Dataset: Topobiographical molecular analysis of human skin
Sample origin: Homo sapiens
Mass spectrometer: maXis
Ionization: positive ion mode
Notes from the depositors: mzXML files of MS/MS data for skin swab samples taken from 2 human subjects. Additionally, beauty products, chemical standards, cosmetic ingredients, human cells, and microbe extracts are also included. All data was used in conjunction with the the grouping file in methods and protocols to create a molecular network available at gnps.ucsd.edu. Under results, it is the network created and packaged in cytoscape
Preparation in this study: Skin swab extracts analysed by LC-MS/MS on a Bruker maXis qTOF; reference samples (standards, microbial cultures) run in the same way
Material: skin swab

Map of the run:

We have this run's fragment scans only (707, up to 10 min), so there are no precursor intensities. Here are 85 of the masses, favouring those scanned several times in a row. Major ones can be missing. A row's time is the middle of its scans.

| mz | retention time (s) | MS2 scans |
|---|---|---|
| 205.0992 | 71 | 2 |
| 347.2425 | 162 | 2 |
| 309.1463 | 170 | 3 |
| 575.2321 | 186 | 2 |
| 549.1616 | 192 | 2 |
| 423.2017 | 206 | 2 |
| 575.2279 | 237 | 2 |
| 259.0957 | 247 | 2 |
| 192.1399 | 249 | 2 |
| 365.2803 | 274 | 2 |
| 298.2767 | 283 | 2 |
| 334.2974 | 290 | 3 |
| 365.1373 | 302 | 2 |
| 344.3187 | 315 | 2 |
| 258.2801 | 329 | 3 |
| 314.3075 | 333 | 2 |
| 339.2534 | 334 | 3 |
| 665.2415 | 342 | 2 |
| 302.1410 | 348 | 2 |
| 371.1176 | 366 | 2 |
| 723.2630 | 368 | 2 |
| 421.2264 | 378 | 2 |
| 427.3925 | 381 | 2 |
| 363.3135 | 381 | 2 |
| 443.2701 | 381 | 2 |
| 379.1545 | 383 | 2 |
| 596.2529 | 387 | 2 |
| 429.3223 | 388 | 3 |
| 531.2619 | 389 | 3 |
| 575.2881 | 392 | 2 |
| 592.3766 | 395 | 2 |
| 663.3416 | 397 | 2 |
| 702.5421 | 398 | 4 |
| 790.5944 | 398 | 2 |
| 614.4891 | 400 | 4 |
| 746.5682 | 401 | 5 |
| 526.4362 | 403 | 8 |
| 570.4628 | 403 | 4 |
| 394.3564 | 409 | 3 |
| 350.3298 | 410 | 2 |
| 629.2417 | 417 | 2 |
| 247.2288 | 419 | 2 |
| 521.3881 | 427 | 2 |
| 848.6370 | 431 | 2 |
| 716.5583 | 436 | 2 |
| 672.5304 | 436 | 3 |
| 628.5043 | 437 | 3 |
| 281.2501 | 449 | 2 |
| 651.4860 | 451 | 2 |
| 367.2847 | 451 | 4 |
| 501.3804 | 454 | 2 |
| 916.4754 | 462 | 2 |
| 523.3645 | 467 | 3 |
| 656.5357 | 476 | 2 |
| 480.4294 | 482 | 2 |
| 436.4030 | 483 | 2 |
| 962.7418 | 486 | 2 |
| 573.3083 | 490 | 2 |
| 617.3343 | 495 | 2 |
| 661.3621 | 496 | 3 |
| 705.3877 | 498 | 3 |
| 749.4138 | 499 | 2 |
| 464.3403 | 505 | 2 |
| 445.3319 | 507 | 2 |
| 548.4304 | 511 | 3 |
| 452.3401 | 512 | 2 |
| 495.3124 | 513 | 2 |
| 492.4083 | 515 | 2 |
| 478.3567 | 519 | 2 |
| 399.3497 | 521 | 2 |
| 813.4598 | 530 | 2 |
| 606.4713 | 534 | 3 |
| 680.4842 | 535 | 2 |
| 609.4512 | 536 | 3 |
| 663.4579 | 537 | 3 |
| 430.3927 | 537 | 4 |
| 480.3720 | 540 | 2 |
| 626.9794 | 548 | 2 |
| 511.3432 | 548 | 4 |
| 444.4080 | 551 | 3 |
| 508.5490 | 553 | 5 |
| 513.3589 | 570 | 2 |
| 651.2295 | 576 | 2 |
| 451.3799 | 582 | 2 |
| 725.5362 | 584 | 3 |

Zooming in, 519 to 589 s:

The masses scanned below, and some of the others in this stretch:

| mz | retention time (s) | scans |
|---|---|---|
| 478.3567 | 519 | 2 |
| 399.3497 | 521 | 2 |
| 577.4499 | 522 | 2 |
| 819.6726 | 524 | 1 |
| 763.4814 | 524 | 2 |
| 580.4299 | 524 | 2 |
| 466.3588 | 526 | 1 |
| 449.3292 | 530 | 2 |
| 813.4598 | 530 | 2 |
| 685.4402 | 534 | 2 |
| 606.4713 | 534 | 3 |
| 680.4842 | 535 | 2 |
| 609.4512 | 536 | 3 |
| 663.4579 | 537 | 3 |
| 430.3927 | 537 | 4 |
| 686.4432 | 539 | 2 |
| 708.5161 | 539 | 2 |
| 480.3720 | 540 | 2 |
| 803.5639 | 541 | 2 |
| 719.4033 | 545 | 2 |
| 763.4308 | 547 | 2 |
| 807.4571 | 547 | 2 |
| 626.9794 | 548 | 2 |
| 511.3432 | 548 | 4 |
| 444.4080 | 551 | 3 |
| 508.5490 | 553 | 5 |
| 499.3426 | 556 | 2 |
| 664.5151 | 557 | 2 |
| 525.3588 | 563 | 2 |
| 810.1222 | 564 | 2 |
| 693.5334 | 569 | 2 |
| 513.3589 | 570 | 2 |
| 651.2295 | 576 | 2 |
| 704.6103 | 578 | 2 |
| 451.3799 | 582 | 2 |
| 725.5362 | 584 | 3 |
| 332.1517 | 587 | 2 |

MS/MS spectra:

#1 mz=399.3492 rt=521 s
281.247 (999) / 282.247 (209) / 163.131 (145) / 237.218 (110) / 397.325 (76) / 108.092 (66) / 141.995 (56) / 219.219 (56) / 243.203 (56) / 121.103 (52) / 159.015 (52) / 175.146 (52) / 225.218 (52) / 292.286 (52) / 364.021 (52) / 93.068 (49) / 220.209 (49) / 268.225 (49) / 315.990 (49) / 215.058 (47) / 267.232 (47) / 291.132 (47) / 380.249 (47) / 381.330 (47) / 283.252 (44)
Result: Best ion formula, uncertain: C24H47O4+. This scan alone may not settle the call. Confidence 0.82.
Ranked candidates for C24H46O4 [M+H]+: Dilauroyl peroxide, CCCCCCCCCCCC(=O)OOC(=O)CCCCCCCCCCC (0.06); propan-2-yl (Z)-2-(2-hydroxypropoxy)octadec-9-enoate, CCCCCCCCC=CCCCCCCC(OCC(C)O)C(=O)OC(C)C (0.04); none of these (0.90)
Annotated peaks: 381.330: C24H45O3+ (loss of H2O); 281.247: C18H33O2+; 267.232: C17H31O2+; 237.218: C16H29O+; 225.218: C15H29O+; 175.146: C13H19+; 163.131: C8H19O3+; 93.068: C7H9+

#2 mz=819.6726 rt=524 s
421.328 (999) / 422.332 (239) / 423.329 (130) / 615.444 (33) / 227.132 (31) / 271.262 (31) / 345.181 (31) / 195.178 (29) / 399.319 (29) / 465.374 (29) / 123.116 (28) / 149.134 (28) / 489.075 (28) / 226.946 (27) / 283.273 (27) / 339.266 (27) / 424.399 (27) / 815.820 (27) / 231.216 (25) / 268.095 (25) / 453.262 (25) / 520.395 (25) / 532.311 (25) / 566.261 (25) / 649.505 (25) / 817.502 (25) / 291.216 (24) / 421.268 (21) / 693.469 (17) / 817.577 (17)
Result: Best ion formula, uncertain: C48H92NaO8+. Confidence 0.73.
Annotated peaks: 423.329: C22H47O7+

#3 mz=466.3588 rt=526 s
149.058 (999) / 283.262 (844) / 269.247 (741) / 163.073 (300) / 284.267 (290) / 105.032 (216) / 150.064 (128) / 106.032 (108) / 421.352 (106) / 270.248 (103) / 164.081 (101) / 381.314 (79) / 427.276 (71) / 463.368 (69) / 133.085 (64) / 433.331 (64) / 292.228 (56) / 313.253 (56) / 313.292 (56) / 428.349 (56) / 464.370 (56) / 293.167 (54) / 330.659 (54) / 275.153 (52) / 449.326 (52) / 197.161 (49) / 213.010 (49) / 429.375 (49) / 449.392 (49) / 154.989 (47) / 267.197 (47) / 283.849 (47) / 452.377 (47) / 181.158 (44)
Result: Likely formula C27H44O5 ([M+NH4]+, ion C27H48NO5+). Confidence 0.96. Likely class: Benzene and substituted derivatives.
Ranked candidates for C27H44O5 [M+NH4]+: 2-(2-hexadecanoyloxyethoxy)ethyl benzoate, CCCCCCCCCCCCCCCC(=O)OCCOCCOC(=O)c1ccccc1 (0.52); none of these (0.48)
Annotated peaks: 449.326: C27H45O5+ (loss of NH3); 292.228: C18H30NO2+; 283.262: C18H35O2+; 269.247: C17H33O2+; 267.197: C16H27O3+; 181.158: C12H21O+; 163.073: C10H11O2+; 149.058: C9H9O2+; 105.032: C7H5O+

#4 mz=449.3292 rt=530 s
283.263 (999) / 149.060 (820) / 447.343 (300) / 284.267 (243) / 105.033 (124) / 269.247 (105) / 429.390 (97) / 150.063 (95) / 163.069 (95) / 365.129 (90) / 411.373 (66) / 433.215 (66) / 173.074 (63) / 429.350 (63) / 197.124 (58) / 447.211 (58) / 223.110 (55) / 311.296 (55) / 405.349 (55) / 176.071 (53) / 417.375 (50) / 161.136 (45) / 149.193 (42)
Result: Appears at about the same time as scan 3, and together they fit one molecule, C27H44O5, as [M+NH4]+ there and [M+H]+ here. [M+H]+ of C27H44O5; a weak lead is 2-(2-hexadecanoyloxyethoxy)ethyl benzoate, CCCCCCCCCCCCCCCC(=O)OCCOCCOC(=O)c1ccccc1 or something close to it. This scan alone may not settle the call. Confidence 0.66.
Annotated peaks: 311.296: C20H39O2+; 283.263: C18H35O2+; 269.247: C17H33O2+; 223.110: C16H15O+; 149.060: C9H9O2+; 105.033: C7H5O+

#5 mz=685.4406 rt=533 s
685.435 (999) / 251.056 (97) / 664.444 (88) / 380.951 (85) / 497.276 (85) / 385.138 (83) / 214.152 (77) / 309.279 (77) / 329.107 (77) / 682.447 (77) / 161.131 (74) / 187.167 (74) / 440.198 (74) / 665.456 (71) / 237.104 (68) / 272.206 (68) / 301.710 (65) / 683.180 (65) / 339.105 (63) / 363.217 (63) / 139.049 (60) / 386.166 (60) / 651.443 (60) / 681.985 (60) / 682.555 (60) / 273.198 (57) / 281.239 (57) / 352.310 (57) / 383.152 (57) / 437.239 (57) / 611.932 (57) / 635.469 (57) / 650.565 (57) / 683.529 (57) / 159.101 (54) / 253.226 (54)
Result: Best ion formula, uncertain: C42H63NaO4P+. This ion alone may not settle the call.

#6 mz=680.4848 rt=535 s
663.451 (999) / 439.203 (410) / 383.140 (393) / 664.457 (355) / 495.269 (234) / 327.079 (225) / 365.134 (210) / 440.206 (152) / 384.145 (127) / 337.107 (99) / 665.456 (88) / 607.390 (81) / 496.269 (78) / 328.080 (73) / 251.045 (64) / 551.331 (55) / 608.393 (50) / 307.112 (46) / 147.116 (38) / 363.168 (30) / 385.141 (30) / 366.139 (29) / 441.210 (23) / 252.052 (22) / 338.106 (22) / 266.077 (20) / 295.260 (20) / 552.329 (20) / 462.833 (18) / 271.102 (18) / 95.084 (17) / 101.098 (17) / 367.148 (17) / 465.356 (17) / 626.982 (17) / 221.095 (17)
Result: Likely Tris(2,4-di-tert-butylphenyl)phosphate, CC(C)(C)c1ccc(OP(=O)(Oc2ccc(C(C)(C)C)cc2C(C)(C)C)Oc2ccc(C(C)(C)C)cc2C(C)(C)C)c(C(C)(C)C)c1 (C42H63O4P, [M+NH4]+). Confidence 0.84.
Ranked candidates for C42H63O4P [M+NH4]+: Tris(2,4-di-tert-butylphenyl)phosphate, CC(C)(C)c1ccc(OP(=O)(Oc2ccc(C(C)(C)C)cc2C(C)(C)C)Oc2ccc(C(C)(C)C)cc2C(C)(C)C)c(C(C)(C)C)c1 (0.84); none of these (0.16)
Annotated peaks: 663.451: C42H64O4P+ (loss of NH3); 607.390: C38H56O4P+ (loss of C4H11N); 551.331: C34H48O4P+; 439.203: C26H32O4P+; 383.140: C22H24O4P+; 307.112: C23H15O+; 251.045: C12H12O4P+

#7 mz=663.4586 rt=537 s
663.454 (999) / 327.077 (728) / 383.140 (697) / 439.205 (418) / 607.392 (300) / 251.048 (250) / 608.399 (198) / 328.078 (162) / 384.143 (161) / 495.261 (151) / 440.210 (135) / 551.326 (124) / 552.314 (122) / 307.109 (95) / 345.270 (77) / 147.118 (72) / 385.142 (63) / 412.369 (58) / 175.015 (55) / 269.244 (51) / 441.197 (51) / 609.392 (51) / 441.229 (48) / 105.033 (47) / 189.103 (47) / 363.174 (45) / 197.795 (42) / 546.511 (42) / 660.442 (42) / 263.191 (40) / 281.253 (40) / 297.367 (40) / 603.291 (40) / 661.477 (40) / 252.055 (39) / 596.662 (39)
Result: Appears at about the same time as scan 6, and the two masses fit one molecule, C42H63O4P, as [M+NH4]+ there and [M+H]+ here. That would make the ion C42H64O4P+.
Ranked candidates for C42H63O4P [M+H]+: Tris(2,4-di-tert-butylphenyl)phosphate, CC(C)(C)c1ccc(OP(=O)(Oc2ccc(C(C)(C)C)cc2C(C)(C)C)Oc2ccc(C(C)(C)C)cc2C(C)(C)C)c(C(C)(C)C)c1 (0.14); tris(2,6-ditert-butylphenyl) phosphate, CC(C)(C)c1cccc(C(C)(C)C)c1OP(=O)(Oc1c(C(C)(C)C)cccc1C(C)(C)C)Oc1c(C(C)(C)C)cccc1C(C)(C)C (0.04); tris(2,3-ditert-butylphenyl) phosphate, CC(C)(C)c1cccc(OP(=O)(Oc2cccc(C(C)(C)C)c2C(C)(C)C)Oc2cccc(C(C)(C)C)c2C(C)(C)C)c1C(C)(C)C (0.03); none of these (0.79)
Annotated peaks: 663.454: precursor; 607.392: C38H56O4P+ (loss of C4H8); 551.326: C34H48O4P+; 495.261: C30H40O4P+; 439.205: C26H32O4P+; 383.140: C22H24O4P+; 147.118: C11H15+; 105.033: C7H5O+

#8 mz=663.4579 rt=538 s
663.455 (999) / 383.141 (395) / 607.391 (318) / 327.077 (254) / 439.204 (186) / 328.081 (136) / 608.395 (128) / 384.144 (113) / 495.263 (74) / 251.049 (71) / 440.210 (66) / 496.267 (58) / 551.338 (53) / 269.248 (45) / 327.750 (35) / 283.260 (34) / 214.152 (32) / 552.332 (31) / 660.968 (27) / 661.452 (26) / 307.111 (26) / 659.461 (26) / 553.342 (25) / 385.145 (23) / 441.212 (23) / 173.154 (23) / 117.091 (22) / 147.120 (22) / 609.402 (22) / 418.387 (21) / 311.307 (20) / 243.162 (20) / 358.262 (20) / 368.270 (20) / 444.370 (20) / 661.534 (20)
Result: Elutes with scan 6, and the two masses fit one molecule, C42H63O4P, as [M+NH4]+ there and [M+H]+ here. Likely Tris(2,4-di-tert-butylphenyl)phosphate, CC(C)(C)c1ccc(OP(=O)(Oc2ccc(C(C)(C)C)cc2C(C)(C)C)Oc2ccc(C(C)(C)C)cc2C(C)(C)C)c(C(C)(C)C)c1 (C42H63O4P, [M+H]+). Confidence 0.71. Likely class: Organic phosphoric acids and derivatives.
Ranked candidates for C42H63O4P [M+H]+: Tris(2,4-di-tert-butylphenyl)phosphate, CC(C)(C)c1ccc(OP(=O)(Oc2ccc(C(C)(C)C)cc2C(C)(C)C)Oc2ccc(C(C)(C)C)cc2C(C)(C)C)c(C(C)(C)C)c1 (0.71); none of these (0.29)
Annotated peaks: 663.455: precursor; 609.402: C38H58O4P+ (loss of C4H6); 607.391: C38H56O4P+ (loss of C4H8); 553.342: C34H50O4P+; 495.263: C30H40O4P+; 439.204: C26H32O4P+; 383.141: C22H24O4P+

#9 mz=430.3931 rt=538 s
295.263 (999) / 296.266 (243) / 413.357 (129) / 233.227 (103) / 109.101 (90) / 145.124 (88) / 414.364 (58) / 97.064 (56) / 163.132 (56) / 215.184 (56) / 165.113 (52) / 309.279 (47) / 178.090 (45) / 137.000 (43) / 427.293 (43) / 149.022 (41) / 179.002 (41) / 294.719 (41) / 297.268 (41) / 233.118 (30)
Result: Best ion formula, uncertain: C25H52NO4+. Much of the strong signal is not assigned to this ion.

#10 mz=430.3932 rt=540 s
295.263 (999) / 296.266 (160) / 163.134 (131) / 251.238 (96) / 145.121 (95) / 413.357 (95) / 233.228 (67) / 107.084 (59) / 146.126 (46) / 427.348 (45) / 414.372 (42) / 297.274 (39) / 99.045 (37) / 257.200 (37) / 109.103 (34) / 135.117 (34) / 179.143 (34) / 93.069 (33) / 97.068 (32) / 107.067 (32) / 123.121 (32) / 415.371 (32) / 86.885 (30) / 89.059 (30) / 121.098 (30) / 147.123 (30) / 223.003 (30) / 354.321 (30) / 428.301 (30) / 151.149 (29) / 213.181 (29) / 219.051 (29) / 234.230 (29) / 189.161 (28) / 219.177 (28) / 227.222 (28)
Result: Best ion formula, uncertain: C25H52NO4+. Much of the strong signal is not assigned to this ion.

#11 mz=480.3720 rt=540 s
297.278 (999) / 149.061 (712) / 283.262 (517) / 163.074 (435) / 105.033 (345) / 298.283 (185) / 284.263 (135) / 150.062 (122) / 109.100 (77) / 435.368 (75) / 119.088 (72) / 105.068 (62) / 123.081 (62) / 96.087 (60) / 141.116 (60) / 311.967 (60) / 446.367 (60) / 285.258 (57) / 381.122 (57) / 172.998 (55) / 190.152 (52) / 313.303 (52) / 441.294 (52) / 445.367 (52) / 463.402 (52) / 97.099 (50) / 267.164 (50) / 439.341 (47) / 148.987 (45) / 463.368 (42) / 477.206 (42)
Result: Likely formula C28H46O5 ([M+NH4]+, ion C28H50NO5+). Confidence 0.93.
Annotated peaks: 439.341: C26H47O5+ (loss of C2H3N); 297.278: C19H37O2+; 285.258: C21H33+; 283.262: C18H35O2+; 163.074: C10H11O2+; 149.061: C9H9O2+; 123.081: C8H11O+; 109.100: C8H13+; 105.068: C8H9+; 105.033: C7H5O+; 97.099: C7H13+

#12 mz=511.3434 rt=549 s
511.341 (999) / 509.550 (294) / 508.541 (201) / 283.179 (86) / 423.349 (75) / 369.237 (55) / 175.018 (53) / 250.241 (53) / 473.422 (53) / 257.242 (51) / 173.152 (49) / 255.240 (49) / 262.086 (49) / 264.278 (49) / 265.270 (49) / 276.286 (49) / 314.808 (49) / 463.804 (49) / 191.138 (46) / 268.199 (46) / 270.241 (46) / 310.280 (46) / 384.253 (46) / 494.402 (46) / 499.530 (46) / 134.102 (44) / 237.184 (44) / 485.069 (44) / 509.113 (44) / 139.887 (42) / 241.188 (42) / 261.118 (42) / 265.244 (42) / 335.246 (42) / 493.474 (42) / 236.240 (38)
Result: Best ion formula, uncertain: C30H48NaO5+. This ion alone may not settle the call.

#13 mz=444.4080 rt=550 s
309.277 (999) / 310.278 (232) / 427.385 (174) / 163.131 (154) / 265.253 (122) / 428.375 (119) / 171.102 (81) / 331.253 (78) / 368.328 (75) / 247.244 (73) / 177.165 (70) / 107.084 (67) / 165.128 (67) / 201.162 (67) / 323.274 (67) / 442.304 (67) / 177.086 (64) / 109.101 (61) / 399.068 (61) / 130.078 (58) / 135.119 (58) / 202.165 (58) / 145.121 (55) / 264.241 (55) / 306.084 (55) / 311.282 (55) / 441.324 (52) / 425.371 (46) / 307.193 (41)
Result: Ion formula C26H54NO4+; adduct and structure open. This scan alone may not settle the call. Much of the strong signal is not assigned to this ion.

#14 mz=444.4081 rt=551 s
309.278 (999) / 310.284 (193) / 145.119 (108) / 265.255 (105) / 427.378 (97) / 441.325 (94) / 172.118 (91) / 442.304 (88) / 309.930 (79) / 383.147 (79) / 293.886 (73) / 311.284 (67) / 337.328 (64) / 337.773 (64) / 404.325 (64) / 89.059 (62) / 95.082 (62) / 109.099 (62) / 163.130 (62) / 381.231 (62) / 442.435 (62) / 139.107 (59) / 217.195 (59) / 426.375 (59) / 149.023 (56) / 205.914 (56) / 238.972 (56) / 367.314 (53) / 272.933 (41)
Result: Ion formula C26H54NO4+; adduct and structure open. This scan alone may not settle the call. Much of the strong signal is not assigned to this ion.

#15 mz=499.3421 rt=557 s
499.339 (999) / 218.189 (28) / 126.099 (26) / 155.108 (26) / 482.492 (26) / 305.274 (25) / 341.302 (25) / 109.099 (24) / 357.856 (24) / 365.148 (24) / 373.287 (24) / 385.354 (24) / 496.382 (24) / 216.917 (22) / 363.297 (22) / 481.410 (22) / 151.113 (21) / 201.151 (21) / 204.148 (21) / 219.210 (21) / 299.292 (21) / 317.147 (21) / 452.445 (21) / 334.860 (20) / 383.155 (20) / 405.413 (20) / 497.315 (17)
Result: Best ion formula, uncertain: C29H48NaO5+. This ion alone may not settle the call.

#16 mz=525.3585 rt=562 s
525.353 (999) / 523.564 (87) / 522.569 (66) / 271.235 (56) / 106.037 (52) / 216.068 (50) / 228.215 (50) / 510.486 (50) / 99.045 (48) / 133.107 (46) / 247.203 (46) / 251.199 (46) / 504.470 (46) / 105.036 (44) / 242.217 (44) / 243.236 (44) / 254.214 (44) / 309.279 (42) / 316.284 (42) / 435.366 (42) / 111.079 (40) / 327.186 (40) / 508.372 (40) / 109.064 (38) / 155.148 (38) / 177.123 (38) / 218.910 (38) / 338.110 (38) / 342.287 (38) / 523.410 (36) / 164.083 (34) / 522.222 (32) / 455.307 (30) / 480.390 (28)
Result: Best ion formula, uncertain: C31H50NaO5+. This ion alone may not settle the call.

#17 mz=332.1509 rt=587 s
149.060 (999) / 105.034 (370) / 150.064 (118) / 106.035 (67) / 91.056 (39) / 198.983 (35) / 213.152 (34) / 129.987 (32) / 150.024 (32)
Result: [M+NH4]+ of C18H18O5; probably Diethylene glycol dibenzoate, O=C(OCCOCCOC(=O)c1ccccc1)c1ccccc1 or a near isomer. Confidence 0.88.
Ranked candidates for C18H18O5 [M+NH4]+: Diethylene glycol dibenzoate, O=C(OCCOCCOC(=O)c1ccccc1)c1ccccc1 (0.48); none of these (0.52)
Annotated peaks: 149.060: C9H9O2+; 105.034: C7H5O+

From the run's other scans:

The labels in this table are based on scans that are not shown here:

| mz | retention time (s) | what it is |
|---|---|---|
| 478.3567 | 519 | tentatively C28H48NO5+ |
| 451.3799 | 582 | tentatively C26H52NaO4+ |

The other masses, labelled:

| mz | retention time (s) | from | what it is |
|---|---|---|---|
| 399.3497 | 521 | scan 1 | tentatively C24H47O4+ |
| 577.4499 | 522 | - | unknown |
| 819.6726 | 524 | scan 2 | tentatively C48H92NaO8+ |
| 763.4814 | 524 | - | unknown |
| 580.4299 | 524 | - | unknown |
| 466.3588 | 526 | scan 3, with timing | probably [M+NH4]+ of the molecule that gives 449.3292 (tentatively 2-(2-hexadecanoyloxyethoxy)ethyl benzoate or an isomer), usually a lab contaminant |
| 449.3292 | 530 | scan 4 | tentatively 2-(2-hexadecanoyloxyethoxy)ethyl benzoate or an isomer, C27H44O5 [M+H]+, usually a lab contaminant |
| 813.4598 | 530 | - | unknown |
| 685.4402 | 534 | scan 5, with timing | probably [M+Na]+ of the molecule that gives 663.4579 (likely Tris(2,4-di-tert-butylphenyl)phosphate), usually a lab contaminant |
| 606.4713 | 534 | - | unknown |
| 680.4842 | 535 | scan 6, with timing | probably [M+NH4]+ of the molecule that gives 663.4579 (likely Tris(2,4-di-tert-butylphenyl)phosphate), usually a lab contaminant |
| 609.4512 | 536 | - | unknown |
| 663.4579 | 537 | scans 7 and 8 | likely Tris(2,4-di-tert-butylphenyl)phosphate, C42H63O4P [M+H]+, usually a lab contaminant |
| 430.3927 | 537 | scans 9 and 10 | tentatively C25H52NO4+ (the spectrum may be mixed) |
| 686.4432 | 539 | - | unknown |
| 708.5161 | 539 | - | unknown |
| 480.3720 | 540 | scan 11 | probably C28H46O5 [M+NH4]+ |
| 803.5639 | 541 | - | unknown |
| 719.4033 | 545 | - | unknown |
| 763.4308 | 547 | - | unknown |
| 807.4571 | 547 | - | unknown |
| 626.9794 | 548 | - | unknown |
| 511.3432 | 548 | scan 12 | tentatively C30H48NaO5+ |
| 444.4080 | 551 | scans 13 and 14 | probably C26H54NO4+ (the spectrum may be mixed) |
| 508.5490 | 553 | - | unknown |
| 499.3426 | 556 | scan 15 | tentatively C29H48NaO5+ |
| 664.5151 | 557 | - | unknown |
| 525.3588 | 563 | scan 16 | tentatively C31H50NaO5+ |
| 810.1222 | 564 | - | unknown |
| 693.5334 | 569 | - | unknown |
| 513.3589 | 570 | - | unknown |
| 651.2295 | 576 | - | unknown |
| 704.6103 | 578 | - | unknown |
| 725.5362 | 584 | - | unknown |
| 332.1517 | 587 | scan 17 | likely Diethylene glycol dibenzoate or an isomer, C18H18O5 [M+NH4]+, usually a lab contaminant |

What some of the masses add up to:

- At 530 s, 2 masses probably come from one molecule, tentatively 2-(2-hexadecanoyloxyethoxy)ethyl benzoate or an isomer (C27H44O5), usually a lab contaminant: 449.3292 [M+H]+ and 466.3588 [M+NH4]+.
- At 537 s, 3 masses probably come from one molecule, likely Tris(2,4-di-tert-butylphenyl)phosphate (C42H63O4P), usually a lab contaminant: 663.4579 [M+H]+, 685.4402 [M+Na]+ and 680.4842 [M+NH4]+.